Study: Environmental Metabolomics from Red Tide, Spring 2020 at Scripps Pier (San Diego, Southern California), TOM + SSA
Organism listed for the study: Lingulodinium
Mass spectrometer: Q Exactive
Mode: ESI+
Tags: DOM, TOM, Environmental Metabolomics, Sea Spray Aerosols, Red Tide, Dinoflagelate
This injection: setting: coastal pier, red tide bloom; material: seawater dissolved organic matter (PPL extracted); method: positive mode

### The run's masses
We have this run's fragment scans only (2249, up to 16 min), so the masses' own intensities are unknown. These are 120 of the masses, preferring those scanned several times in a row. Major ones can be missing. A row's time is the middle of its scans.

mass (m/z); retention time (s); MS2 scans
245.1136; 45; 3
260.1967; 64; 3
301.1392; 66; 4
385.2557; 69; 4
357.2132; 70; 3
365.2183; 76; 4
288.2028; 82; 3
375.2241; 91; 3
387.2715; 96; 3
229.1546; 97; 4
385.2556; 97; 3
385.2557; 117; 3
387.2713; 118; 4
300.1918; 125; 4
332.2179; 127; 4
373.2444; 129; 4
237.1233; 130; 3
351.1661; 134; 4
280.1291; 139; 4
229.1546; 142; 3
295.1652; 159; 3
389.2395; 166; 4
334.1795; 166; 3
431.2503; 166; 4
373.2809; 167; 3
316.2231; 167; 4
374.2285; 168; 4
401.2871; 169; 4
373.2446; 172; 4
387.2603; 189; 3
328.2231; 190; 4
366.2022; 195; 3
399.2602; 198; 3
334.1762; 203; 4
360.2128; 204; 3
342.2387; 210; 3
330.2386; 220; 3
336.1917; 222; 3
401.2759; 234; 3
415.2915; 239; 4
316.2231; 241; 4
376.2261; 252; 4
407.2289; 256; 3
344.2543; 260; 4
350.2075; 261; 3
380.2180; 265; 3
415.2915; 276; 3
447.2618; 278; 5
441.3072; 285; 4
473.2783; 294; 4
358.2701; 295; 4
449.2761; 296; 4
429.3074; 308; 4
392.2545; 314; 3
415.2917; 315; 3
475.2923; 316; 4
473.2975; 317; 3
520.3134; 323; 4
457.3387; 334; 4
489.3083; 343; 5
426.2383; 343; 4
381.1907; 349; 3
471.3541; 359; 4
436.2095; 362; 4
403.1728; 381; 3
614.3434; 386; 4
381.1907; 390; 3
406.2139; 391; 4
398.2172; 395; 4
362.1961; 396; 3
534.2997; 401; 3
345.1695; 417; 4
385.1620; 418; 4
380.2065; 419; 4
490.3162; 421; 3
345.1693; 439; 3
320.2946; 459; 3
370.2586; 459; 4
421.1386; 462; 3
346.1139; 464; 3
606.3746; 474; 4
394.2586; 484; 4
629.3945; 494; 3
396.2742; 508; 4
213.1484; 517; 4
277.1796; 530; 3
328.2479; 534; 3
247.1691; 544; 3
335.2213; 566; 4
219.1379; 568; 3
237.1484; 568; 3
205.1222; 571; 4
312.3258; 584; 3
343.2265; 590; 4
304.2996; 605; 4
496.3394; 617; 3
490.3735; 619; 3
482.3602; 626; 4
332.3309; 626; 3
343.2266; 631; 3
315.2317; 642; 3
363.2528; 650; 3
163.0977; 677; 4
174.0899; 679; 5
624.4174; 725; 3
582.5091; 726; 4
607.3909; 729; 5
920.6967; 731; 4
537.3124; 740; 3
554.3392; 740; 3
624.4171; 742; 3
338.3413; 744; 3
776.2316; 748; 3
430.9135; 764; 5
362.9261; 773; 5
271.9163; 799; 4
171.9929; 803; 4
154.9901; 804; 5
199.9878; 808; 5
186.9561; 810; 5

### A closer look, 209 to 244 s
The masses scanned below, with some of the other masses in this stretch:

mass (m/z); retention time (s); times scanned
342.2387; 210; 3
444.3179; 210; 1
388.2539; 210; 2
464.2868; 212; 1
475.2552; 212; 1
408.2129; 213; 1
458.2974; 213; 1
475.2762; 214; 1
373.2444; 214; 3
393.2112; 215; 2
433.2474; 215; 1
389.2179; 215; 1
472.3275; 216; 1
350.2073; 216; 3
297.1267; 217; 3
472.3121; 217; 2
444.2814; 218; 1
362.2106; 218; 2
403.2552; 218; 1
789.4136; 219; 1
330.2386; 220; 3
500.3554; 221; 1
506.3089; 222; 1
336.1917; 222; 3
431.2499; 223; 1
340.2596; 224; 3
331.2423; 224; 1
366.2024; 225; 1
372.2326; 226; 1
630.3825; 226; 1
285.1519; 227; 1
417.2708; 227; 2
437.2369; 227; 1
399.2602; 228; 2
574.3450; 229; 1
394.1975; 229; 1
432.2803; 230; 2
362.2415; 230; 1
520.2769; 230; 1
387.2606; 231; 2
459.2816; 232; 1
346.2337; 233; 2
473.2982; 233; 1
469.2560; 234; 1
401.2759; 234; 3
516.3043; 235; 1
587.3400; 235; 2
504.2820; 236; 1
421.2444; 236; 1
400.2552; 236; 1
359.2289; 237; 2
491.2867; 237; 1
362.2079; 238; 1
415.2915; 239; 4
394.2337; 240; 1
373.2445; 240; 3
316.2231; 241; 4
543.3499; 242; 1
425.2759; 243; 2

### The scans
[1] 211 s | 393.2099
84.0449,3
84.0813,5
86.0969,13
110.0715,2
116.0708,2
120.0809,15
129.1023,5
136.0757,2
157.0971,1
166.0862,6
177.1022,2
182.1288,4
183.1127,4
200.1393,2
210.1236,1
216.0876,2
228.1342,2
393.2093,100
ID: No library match. No formula scored well. By mass alone: 157.0971 C7H13N2O2+, 136.0757 C8H10NO+, 116.0708 C5H10NO2+, 110.0715 C5H8N3+, 86.0969 C5H12N+, 84.0813 C5H10N+, 84.0449 C4H6NO+. Commonly read as 86.0969 (leucine or isoleucine immonium), 84.0813 (lysine or pipecolate immonium), 84.0449 (glutamate or glutamine fragment), though other structures fit.

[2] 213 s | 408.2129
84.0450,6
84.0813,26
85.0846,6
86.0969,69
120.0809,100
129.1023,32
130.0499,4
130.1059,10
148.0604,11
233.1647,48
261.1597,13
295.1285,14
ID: C20H30N3O6+; most likely C20H29N3O6 as [M+H]+. No structure assigned. Likely class: Polypeptides.
Peak formulas, by exact mass:
295.1285: C14H19N2O5+ (loss of C6H11NO)
261.1597: C15H21N2O2+ (loss of C5H9NO4)
233.1647: C14H21N2O+ (loss of C6H9NO5)
148.0604: C5H10NO4+
130.0499: C5H8NO3+
86.0969: C5H12N+
84.0813: C5H10N+
84.0450: C4H6NO+
Ranked candidates for C20H29N3O6 [M+H]+:
Leu-Phe-Glu, CC(C)CC(N)C(=O)NC(Cc1ccccc1)C(=O)NC(CCC(=O)O)C(=O)O (0.28)
Ile-Phe-Glu, CCC(C)C(N)C(=O)NC(Cc1ccccc1)C(=O)NC(CCC(=O)O)C(=O)O (0.17)
not listed (0.55)

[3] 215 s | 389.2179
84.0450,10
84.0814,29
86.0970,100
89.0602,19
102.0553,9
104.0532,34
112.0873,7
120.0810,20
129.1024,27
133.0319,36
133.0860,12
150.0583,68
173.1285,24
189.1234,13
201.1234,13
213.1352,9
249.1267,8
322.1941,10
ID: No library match. No formula scored well. By mass alone: 173.1285 C8H17N2O2+, 133.0860 C6H13O3+, 112.0873 C5H10N3+, 102.0553 C4H8NO2+, 89.0602 C4H9O2+, 86.0970 C5H12N+, 84.0814 C5H10N+, 84.0450 C4H6NO+. Commonly read as 89.0602 (polyethylene glycol unit), 86.0970 (leucine or isoleucine immonium), 84.0814 (lysine or pipecolate immonium), though other structures fit.

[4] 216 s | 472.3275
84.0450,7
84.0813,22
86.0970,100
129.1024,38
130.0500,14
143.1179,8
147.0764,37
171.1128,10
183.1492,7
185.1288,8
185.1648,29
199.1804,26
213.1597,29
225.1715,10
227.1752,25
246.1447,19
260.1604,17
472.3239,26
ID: Tentative composition C25H46NO7+. This spectrum alone may not be enough to confirm it.

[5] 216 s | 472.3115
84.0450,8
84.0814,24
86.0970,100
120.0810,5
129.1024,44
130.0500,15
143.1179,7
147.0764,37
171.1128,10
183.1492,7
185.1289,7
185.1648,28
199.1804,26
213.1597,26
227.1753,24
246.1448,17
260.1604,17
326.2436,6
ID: C22H42N5O6+; most likely C22H41N5O6 as [M+H]+. No structure assigned.
Peak formulas, by exact mass:
326.2436: C17H32N3O3+ (loss of C5H10N2O3)
260.1604: C11H22N3O4+
246.1448: C10H20N3O4+
227.1753: C12H23N2O2+
213.1597: C11H21N2O2+
199.1804: C11H23N2O+
185.1648: C10H21N2O+
185.1289: C9H17N2O2+
183.1492: C10H19N2O+
171.1128: C8H15N2O2+
147.0764: C5H11N2O3+
143.1179: C7H15N2O+
130.0500: C5H8NO3+
86.0970: C5H12N+
84.0814: C5H10N+
84.0450: C4H6NO+

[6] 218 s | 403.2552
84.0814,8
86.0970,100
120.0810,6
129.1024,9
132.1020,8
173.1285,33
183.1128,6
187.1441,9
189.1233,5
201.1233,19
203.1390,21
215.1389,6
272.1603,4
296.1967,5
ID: Tentative composition C18H35N4O6+.
Peak formulas, by exact mass:
296.1967: C15H26N3O3+ (loss of C3H9NO3)
272.1603: C12H22N3O4+ (loss of C6H13NO2)
215.1389: C10H19N2O3+ (loss of C8H16N2O3)
203.1390: C9H19N2O3+
201.1233: C9H17N2O3+
189.1233: C8H17N2O3+
187.1441: C9H19N2O2+
183.1128: C9H15N2O2+
173.1285: C8H17N2O2+
132.1020: C6H14NO2+
86.0970: C5H12N+
84.0814: C5H10N+

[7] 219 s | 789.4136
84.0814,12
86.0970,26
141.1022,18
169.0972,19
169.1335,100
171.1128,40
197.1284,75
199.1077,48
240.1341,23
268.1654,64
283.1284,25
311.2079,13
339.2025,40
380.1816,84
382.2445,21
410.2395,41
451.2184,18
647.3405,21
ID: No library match. No formula scored well. By mass alone: 171.1128 C8H15N2O2+, 169.1335 C9H17N2O+, 169.0972 C8H13N2O2+, 141.1022 C7H13N2O+, 86.0970 C5H12N+, 84.0814 C5H10N+. Commonly read as 86.0970 (leucine or isoleucine immonium), though other structures fit.

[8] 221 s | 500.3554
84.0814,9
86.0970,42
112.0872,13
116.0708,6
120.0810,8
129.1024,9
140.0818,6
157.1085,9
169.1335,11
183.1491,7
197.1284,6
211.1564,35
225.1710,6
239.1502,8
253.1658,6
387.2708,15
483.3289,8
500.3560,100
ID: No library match. No formula scored well. By mass alone: 169.1335 C9H17N2O+, 157.1085 C6H13N4O+, 140.0818 C6H10N3O+, 116.0708 C5H10NO2+, 112.0872 C5H10N3+, 86.0970 C5H12N+, 84.0814 C5H10N+. Commonly read as 86.0970 (leucine or isoleucine immonium), 84.0814 (lysine or pipecolate immonium), though other structures fit.

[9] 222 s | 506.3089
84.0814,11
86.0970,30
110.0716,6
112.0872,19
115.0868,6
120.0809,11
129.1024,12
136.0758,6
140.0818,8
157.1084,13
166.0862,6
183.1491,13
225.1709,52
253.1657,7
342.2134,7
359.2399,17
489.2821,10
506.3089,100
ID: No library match. Formula candidates: C24H40N7O5+, score 0.09. By mass alone: 157.1084 C6H13N4O+, 140.0818 C6H10N3O+, 136.0758 C8H10NO+, 115.0868 C5H11N2O+, 112.0872 C5H10N3+, 110.0716 C5H8N3+, 86.0970 C5H12N+, 84.0814 C5H10N+. Commonly read as 86.0970 (leucine or isoleucine immonium), 84.0814 (lysine or pipecolate immonium), though other structures fit.

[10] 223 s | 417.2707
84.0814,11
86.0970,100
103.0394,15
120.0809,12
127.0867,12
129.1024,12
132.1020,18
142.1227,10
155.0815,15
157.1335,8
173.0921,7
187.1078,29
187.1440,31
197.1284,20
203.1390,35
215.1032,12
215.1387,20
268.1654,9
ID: C19H37N4O6+; most likely C19H36N4O6 as [M+H]+. No structure assigned.
Peak formulas, by exact mass:
268.1654: C13H22N3O3+ (loss of C6H15NO3)
215.1387: C10H19N2O3+
215.1032: C9H15N2O4+
203.1390: C9H19N2O3+
197.1284: C10H17N2O2+
187.1440: C9H19N2O2+
187.1078: C8H15N2O3+
173.0921: C7H13N2O3+
157.1335: C8H17N2O+
155.0815: C7H11N2O2+
142.1227: C8H16NO+
132.1020: C6H14NO2+
127.0867: C6H11N2O+
103.0394: C4H7O3+
86.0970: C5H12N+
84.0814: C5H10N+

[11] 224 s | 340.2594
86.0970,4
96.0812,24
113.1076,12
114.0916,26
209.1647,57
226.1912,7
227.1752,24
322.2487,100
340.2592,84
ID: [M+H]+ of C18H33N3O3, probably O=C1CCCCCNC(=O)CCCCCNC(=O)CCCCCN1. Likely class: Lactams.
Peak formulas, by exact mass:
340.2592: C18H34N3O3+ (precursor)
322.2487: C18H32N3O2+ (loss of H2O)
227.1752: C12H23N2O2+ (loss of C6H11NO)
226.1912: C12H24N3O+ (loss of C6H10O2)
209.1647: C12H21N2O+ (loss of C6H13NO2)
114.0916: C6H12NO+
113.1076: C6H13N2+
96.0812: C6H10N+
86.0970: C5H12N+
Ranked candidates for C18H33N3O3 [M+H]+:
O=C1CCCCCNC(=O)CCCCCNC(=O)CCCCCN1 (0.75)
not listed (0.25)

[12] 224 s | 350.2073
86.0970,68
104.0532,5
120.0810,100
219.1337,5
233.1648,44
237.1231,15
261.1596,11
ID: Tentatively Phe-Ile-Ala, CCC(C)C(NC(=O)C(N)Cc1ccccc1)C(=O)NC(C)C(=O)O or a related isomer (C18H27N3O4, [M+H]+). Likely class: Polypeptides.
Peak formulas, by exact mass:
261.1596: C15H21N2O2+ (loss of C3H7NO2)
237.1231: C12H17N2O3+ (loss of C6H11NO)
233.1648: C14H21N2O+ (loss of C4H7NO3)
219.1337: C9H19N2O4+ (loss of C9H9N)
86.0970: C5H12N+
Ranked candidates for C18H27N3O4 [M+H]+:
Phe-Ile-Ala, CCC(C)C(NC(=O)C(N)Cc1ccccc1)C(=O)NC(C)C(=O)O (0.06)
Leu-Phe-Ala, CC(C)CC(N)C(=O)NC(Cc1ccccc1)C(=O)NC(C)C(=O)O (0.06)
Ile-Phe-Ala, CCC(C)C(N)C(=O)NC(Cc1ccccc1)C(=O)NC(C)C(=O)O (0.04)
Phe-Ala-Ile, CCC(C)C(NC(=O)C(C)NC(=O)C(N)Cc1ccccc1)C(=O)O (0.03)
not listed (0.81)

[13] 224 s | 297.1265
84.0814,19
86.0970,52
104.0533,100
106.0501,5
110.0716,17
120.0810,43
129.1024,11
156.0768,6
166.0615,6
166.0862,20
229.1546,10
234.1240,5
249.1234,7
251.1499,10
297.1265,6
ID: Tentatively H-Met-Phe-OH, CSCCC(N)C(=O)NC(Cc1ccccc1)C(=O)O or a related isomer (C14H20N2O3S, [M+H]+). Likely class: Carboxylic acids and derivatives.
Peak formulas, by exact mass:
297.1265: C14H21N2O3S+ (precursor)
249.1234: C13H17N2O3+ (loss of CH4S)
166.0862: C9H12NO2+ (loss of C5H9NOS)
106.0501: C3H8NO3+ (loss of C11H13NS)
104.0533: C4H10NS+ (loss of C10H11NO3)
86.0970: C5H12N+
84.0814: C5H10N+

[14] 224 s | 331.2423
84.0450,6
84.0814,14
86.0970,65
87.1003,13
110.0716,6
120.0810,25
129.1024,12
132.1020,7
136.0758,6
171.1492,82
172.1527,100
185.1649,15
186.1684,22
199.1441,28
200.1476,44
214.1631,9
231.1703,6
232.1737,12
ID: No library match. No formula scored well. By mass alone: 171.1492 C9H19N2O+, 132.1020 C6H14NO2+, 110.0716 C5H8N3+, 86.0970 C5H12N+, 84.0814 C5H10N+, 84.0450 C4H6NO+. Commonly read as 86.0970 (leucine or isoleucine immonium), though other structures fit.

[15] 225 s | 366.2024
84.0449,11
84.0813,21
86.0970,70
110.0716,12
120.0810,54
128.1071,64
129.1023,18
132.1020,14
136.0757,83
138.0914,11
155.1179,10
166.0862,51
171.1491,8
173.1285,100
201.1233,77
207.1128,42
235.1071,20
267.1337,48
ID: Tentatively Thr-Val-Phe, CC(C)C(NC(=O)C(N)C(C)O)C(=O)NC(Cc1ccccc1)C(=O)O or a related isomer (C18H27N3O5, [M+H]+). Likely class: Polypeptides.
Peak formulas, by exact mass:
267.1337: C13H19N2O4+ (loss of C5H9NO)
207.1128: C11H15N2O2+ (loss of C7H13NO3)
201.1233: C9H17N2O3+ (loss of C9H11NO2)
173.1285: C8H17N2O2+ (loss of C10H11NO3)
171.1491: C9H19N2O+ (loss of C9H9NO4)
166.0862: C9H12NO2+
155.1179: C8H15N2O+
138.0914: C8H12NO+
136.0757: C8H10NO+
132.1020: C6H14NO2+
128.1071: C7H14NO+
110.0716: C5H8N3+
86.0970: C5H12N+
84.0813: C5H10N+
84.0449: C4H6NO+

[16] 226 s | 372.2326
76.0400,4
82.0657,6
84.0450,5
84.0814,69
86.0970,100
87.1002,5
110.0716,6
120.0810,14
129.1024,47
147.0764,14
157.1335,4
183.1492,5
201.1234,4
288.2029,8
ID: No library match. No formula scored well. By mass alone: 147.0764 C5H11N2O3+, 110.0716 C5H8N3+, 86.0970 C5H12N+, 84.0814 C5H10N+, 84.0450 C4H6NO+, 82.0657 C5H8N+. Commonly read as 86.0970 (leucine or isoleucine immonium), 84.0814 (lysine or pipecolate immonium), though other structures fit.

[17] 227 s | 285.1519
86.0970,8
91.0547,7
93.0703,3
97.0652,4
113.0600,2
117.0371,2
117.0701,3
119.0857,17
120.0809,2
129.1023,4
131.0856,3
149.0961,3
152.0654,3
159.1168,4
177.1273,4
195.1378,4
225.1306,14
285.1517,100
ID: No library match. No formula scored well. Neutral losses: C2H4O2 to 225.1306. By mass alone: 149.0961 C10H13O+, 119.0857 C9H11+, 113.0600 C6H9O2+, 97.0652 C6H9O+, 93.0703 C7H9+, 91.0547 C7H7+, 86.0970 C5H12N+. Commonly read as 91.0547 (benzyl or tropylium), 86.0970 (leucine or isoleucine immonium), though other structures fit.

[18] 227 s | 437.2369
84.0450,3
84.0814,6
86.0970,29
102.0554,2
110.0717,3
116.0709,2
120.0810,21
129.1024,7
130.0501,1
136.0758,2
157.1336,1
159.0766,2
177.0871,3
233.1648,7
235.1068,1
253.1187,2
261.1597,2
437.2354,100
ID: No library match. No formula scored well. By mass alone: 159.0766 C6H11N2O3+, 157.1336 C8H17N2O+, 136.0758 C8H10NO+, 116.0709 C5H10NO2+, 110.0717 C5H8N3+, 102.0554 C4H8NO2+, 86.0970 C5H12N+, 84.0814 C5H10N+, 84.0450 C4H6NO+. Commonly read as 86.0970 (leucine or isoleucine immonium), 84.0814 (lysine or pipecolate immonium), though other structures fit.

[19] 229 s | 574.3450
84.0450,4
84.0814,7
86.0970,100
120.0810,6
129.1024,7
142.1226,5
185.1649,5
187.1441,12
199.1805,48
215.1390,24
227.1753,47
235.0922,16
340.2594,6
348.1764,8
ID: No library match. No formula scored well. By mass alone: 86.0970 C5H12N+, 84.0814 C5H10N+. Commonly read as 86.0970 (leucine or isoleucine immonium), though other structures fit.

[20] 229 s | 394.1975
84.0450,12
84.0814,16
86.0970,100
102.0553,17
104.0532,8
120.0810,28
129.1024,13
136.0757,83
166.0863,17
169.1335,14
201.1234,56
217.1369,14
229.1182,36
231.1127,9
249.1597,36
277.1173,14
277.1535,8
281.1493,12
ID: Tentatively Glu-Val-Phe, CC(C)C(NC(=O)C(N)CCC(=O)O)C(=O)NC(Cc1ccccc1)C(=O)O or a related isomer (C19H27N3O6, [M+H]+).
Peak formulas, by exact mass:
281.1493: C14H21N2O4+ (loss of C5H7NO2)
249.1597: C14H21N2O2+ (loss of C5H7NO4)
231.1127: C13H15N2O2+ (loss of C6H13NO4)
229.1182: C10H17N2O4+ (loss of C9H11NO2)
201.1234: C9H17N2O3+ (loss of C10H11NO3)
169.1335: C9H17N2O+
166.0863: C9H12NO2+
136.0757: C8H10NO+
102.0553: C4H8NO2+
86.0970: C5H12N+
84.0814: C5H10N+
84.0450: C4H6NO+

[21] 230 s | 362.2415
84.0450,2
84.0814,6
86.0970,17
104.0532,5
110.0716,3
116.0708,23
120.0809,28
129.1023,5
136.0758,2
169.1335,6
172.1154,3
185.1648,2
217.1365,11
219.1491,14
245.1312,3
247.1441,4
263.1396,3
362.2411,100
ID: [M+Na]+ of C18H33N3O3, probably O=C1CCCCCNC(=O)CCCCCNC(=O)CCCCCN1. Likely class: Lactams. Another ion of the same compound would help confirm this.
Peak formulas, by exact mass:
362.2411: C18H33N3NaO3+ (precursor)
219.1491: C13H19N2O+
185.1648: C10H21N2O+ (loss of C8H12NNaO2)
169.1335: C9H17N2O+ (loss of C9H16NNaO2)
136.0758: C8H10NO+
116.0708: C5H10NO2+
110.0716: C5H8N3+
86.0970: C5H12N+
84.0814: C5H10N+
84.0450: C4H6NO+

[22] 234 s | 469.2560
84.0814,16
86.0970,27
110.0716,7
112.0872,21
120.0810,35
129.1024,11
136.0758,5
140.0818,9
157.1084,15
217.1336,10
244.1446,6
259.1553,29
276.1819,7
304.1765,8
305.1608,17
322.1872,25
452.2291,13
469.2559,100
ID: Tentatively Arg-Phe-Phe, NC(N)=NCCCC(N)C(=O)NC(Cc1ccccc1)C(=O)NC(Cc1ccccc1)C(=O)O or a related isomer (C24H32N6O4, [M+H]+). Likely class: Polypeptides.
Peak formulas, by exact mass:
469.2559: C24H33N6O4+ (precursor)
452.2291: C24H30N5O4+ (loss of NH3)
322.1872: C15H24N5O3+ (loss of C9H9NO)
305.1608: C15H21N4O3+ (loss of C9H12N2O)
304.1765: C15H22N5O2+ (loss of C9H11NO2)
276.1819: C14H22N5O+ (loss of C10H11NO3)
259.1553: C14H19N4O+
244.1446: C14H18N3O+
217.1336: C13H17N2O+
157.1084: C6H13N4O+
140.0818: C6H10N3O+
136.0758: C8H10NO+
112.0872: C5H10N3+
110.0716: C5H8N3+
86.0970: C5H12N+
84.0814: C5H10N+

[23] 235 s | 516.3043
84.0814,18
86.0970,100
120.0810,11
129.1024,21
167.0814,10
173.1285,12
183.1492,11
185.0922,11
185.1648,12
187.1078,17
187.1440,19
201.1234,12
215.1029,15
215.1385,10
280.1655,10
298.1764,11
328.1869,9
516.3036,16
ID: Tentative composition C23H42N5O8+. This spectrum alone may not be enough to confirm it.
Peak formulas, by exact mass:
516.3036: C23H42N5O8+ (precursor)
328.1869: C15H26N3O5+ (loss of C8H16N2O3)
298.1764: C14H24N3O4+
280.1655: C14H22N3O3+
215.1029: C9H15N2O4+
201.1234: C9H17N2O3+
187.1440: C9H19N2O2+
187.1078: C8H15N2O3+
185.1648: C10H21N2O+
185.0922: C8H13N2O3+
183.1492: C10H19N2O+
173.1285: C8H17N2O2+
167.0814: C8H11N2O2+
86.0970: C5H12N+
84.0814: C5H10N+

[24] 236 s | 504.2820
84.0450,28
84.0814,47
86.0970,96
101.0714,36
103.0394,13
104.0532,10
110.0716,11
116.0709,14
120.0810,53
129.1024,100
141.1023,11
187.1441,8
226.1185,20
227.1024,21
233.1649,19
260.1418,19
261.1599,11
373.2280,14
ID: Tentative composition C25H38N5O6+. This spectrum alone may not be enough to confirm it.
Peak formulas, by exact mass:
261.1599: C15H21N2O2+
260.1418: C16H20O3+•
233.1649: C14H21N2O+
227.1024: C10H15N2O4+
226.1185: C10H16N3O3+
187.1441: C9H19N2O2+
141.1023: C7H13N2O+
116.0709: C5H10NO2+
110.0716: C5H8N3+
103.0394: C4H7O3+
101.0714: C4H9N2O+
86.0970: C5H12N+
84.0814: C5H10N+
84.0450: C4H6NO+

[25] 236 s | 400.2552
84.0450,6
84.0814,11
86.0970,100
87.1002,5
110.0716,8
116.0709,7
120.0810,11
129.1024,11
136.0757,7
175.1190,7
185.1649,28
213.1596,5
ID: Tentative composition C18H34N5O5+. Another ion of the same compound would help confirm this.
Peak formulas, by exact mass:
213.1596: C11H21N2O2+ (loss of C7H13N3O3)
185.1649: C10H21N2O+
175.1190: C6H15N4O2+
136.0757: C8H10NO+
116.0709: C5H10NO2+
110.0716: C5H8N3+
86.0970: C5H12N+
84.0814: C5H10N+
84.0450: C4H6NO+

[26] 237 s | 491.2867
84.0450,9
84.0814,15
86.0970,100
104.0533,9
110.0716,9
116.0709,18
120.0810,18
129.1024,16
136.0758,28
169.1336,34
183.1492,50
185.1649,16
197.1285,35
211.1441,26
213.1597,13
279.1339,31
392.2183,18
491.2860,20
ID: C25H39N4O6+; most likely C25H38N4O6 as [M+H]+. No structure assigned. A better scan would help confirm this.
Peak formulas, by exact mass:
491.2860: C25H39N4O6+ (precursor)
392.2183: C20H30N3O5+ (loss of C5H9NO)
279.1339: C14H19N2O4+
213.1597: C11H21N2O2+
211.1441: C11H19N2O2+
197.1285: C10H17N2O2+
185.1649: C10H21N2O+
183.1492: C10H19N2O+
169.1336: C9H17N2O+
136.0758: C8H10NO+
116.0709: C5H10NO2+
110.0716: C5H8N3+
86.0970: C5H12N+
84.0814: C5H10N+
84.0450: C4H6NO+

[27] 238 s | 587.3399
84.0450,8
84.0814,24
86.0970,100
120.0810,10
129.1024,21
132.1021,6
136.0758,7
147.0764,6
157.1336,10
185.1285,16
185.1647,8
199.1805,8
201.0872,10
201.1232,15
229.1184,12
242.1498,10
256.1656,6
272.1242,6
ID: Tentative composition C26H47N6O9+.
Peak formulas, by exact mass:
272.1242: C11H18N3O5+
256.1656: C12H22N3O3+
242.1498: C11H20N3O3+
229.1184: C10H17N2O4+
201.1232: C9H17N2O3+
201.0872: C8H13N2O4+
199.1805: C11H23N2O+
185.1647: C10H21N2O+
185.1285: C9H17N2O2+
157.1336: C8H17N2O+
147.0764: C5H11N2O3+
136.0758: C8H10NO+
132.1021: C6H14NO2+
86.0970: C5H12N+
84.0814: C5H10N+
84.0450: C4H6NO+

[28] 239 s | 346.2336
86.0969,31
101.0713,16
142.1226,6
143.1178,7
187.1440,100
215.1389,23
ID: Tentatively Thr-Ile-Leu, CCC(C)C(NC(=O)C(N)C(C)O)C(=O)NC(CC(C)C)C(=O)O or a related isomer (C16H31N3O5, [M+H]+). Likely class: Polypeptides.
Peak formulas, by exact mass:
215.1389: C10H19N2O3+ (loss of C6H13NO2)
187.1440: C9H19N2O2+ (loss of C7H13NO3)
143.1178: C7H15N2O+
142.1226: C8H16NO+
101.0713: C4H9N2O+
86.0969: C5H12N+
Ranked candidates for C16H31N3O5 [M+H]+:
Thr-Ile-Leu, CCC(C)C(NC(=O)C(N)C(C)O)C(=O)NC(CC(C)C)C(=O)O (0.09)
Thr-Ile-Ile, CCC(C)C(NC(=O)C(NC(=O)C(N)C(C)O)C(C)CC)C(=O)O (0.05)
Thr-Leu-Leu, CC(C)CC(NC(=O)C(CC(C)C)NC(=O)C(N)C(C)O)C(=O)O (0.05)
Thr-Leu-Ile, CCC(C)C(NC(=O)C(CC(C)C)NC(=O)C(N)C(C)O)C(=O)O (0.04)
not listed (0.77)

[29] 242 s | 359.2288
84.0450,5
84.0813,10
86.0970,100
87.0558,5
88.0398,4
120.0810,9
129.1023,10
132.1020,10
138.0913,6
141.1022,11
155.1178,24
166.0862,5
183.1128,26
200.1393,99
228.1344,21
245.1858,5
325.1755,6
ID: Tentatively Asn-Leu-Ile, CCC(C)C(NC(=O)C(CC(C)C)NC(=O)C(N)CC(N)=O)C(=O)O or a related isomer (C16H30N4O5, [M+H]+). Likely class: Polypeptides.
Peak formulas, by exact mass:
245.1858: C12H25N2O3+ (loss of C4H6N2O2)
228.1344: C10H18N3O3+ (loss of C6H13NO2)
200.1393: C9H18N3O2+ (loss of C7H13NO3)
183.1128: C9H15N2O2+ (loss of C7H16N2O3)
166.0862: C9H12NO2+ (loss of C7H19N3O3)
155.1178: C8H15N2O+
141.1022: C7H13N2O+
138.0913: C8H12NO+
132.1020: C6H14NO2+
88.0398: C3H6NO2+
87.0558: C3H7N2O+
86.0970: C5H12N+
84.0813: C5H10N+
84.0450: C4H6NO+

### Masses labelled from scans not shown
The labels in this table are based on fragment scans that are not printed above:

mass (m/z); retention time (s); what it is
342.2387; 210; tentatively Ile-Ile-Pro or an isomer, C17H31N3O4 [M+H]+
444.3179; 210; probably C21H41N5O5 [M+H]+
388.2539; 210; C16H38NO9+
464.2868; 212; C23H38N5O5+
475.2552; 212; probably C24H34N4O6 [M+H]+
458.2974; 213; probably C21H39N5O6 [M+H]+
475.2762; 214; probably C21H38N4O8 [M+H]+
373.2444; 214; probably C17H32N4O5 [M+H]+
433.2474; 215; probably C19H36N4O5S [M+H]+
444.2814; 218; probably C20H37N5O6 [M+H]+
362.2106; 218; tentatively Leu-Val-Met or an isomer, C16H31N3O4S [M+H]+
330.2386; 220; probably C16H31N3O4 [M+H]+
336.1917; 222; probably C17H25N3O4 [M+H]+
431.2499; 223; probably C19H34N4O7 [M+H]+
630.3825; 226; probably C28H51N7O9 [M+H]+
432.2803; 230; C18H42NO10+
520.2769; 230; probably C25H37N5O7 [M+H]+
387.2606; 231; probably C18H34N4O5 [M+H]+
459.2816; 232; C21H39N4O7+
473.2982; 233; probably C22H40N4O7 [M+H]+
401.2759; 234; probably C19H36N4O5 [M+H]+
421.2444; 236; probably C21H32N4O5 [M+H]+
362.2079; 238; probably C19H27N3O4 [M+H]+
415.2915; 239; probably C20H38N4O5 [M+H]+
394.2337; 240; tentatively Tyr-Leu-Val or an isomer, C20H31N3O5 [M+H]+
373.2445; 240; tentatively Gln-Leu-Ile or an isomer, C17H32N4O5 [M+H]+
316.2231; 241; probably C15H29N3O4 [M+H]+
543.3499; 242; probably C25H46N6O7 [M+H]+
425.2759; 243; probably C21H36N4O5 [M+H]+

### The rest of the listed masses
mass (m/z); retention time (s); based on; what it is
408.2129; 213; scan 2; probably C20H29N3O6 [M+H]+
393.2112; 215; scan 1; unassigned
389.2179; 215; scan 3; unassigned
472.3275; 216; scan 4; tentatively C25H46NO7+
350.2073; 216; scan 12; tentatively Phe-Ile-Ala or an isomer, C18H27N3O4 [M+H]+
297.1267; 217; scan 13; tentatively H-Met-Phe-OH or an isomer, C14H20N2O3S [M+H]+
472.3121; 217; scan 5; probably C22H41N5O6 [M+H]+
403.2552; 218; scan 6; tentatively C18H35N4O6+
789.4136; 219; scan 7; unassigned
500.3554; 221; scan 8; unassigned
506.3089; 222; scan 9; unassigned
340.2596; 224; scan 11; likely O=C1CCCCCNC(=O)CCCCCNC(=O)CCCCCN1, C18H33N3O3 [M+H]+, usually a lab contaminant
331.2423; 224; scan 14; unassigned
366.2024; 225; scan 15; tentatively Thr-Val-Phe or an isomer, C18H27N3O5 [M+H]+
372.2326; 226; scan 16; unassigned
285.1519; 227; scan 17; unassigned
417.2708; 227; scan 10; probably C19H36N4O6 [M+H]+
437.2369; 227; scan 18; unassigned
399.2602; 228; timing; probably [M+H-H2O]+ of the molecule that gives 417.2708 (C19H36N4O6)
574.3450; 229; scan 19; unassigned
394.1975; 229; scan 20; tentatively Glu-Val-Phe or an isomer, C19H27N3O6 [M+H]+
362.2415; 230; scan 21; likely O=C1CCCCCNC(=O)CCCCCNC(=O)CCCCCN1, C18H33N3O3 [M+Na]+, usually a lab contaminant
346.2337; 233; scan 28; tentatively Thr-Ile-Leu or an isomer, C16H31N3O5 [M+H]+
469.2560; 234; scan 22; tentatively Arg-Phe-Phe or an isomer, C24H32N6O4 [M+H]+
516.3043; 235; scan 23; tentatively C23H42N5O8+
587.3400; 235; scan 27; tentatively C26H47N6O9+
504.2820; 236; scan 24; tentatively C25H38N5O6+
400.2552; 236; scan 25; tentatively C18H34N5O5+
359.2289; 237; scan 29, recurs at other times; tentatively Asn-Leu-Ile or an isomer, C16H30N4O5 [M+H]+ (perhaps background, or a peak's tail)
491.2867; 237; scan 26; probably C25H38N4O6 [M+H]+

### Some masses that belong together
- At 227 s, 2 masses probably come from one molecule, C19H36N4O6: 417.2708 [M+H]+ and 399.2602 [M+H-H2O]+.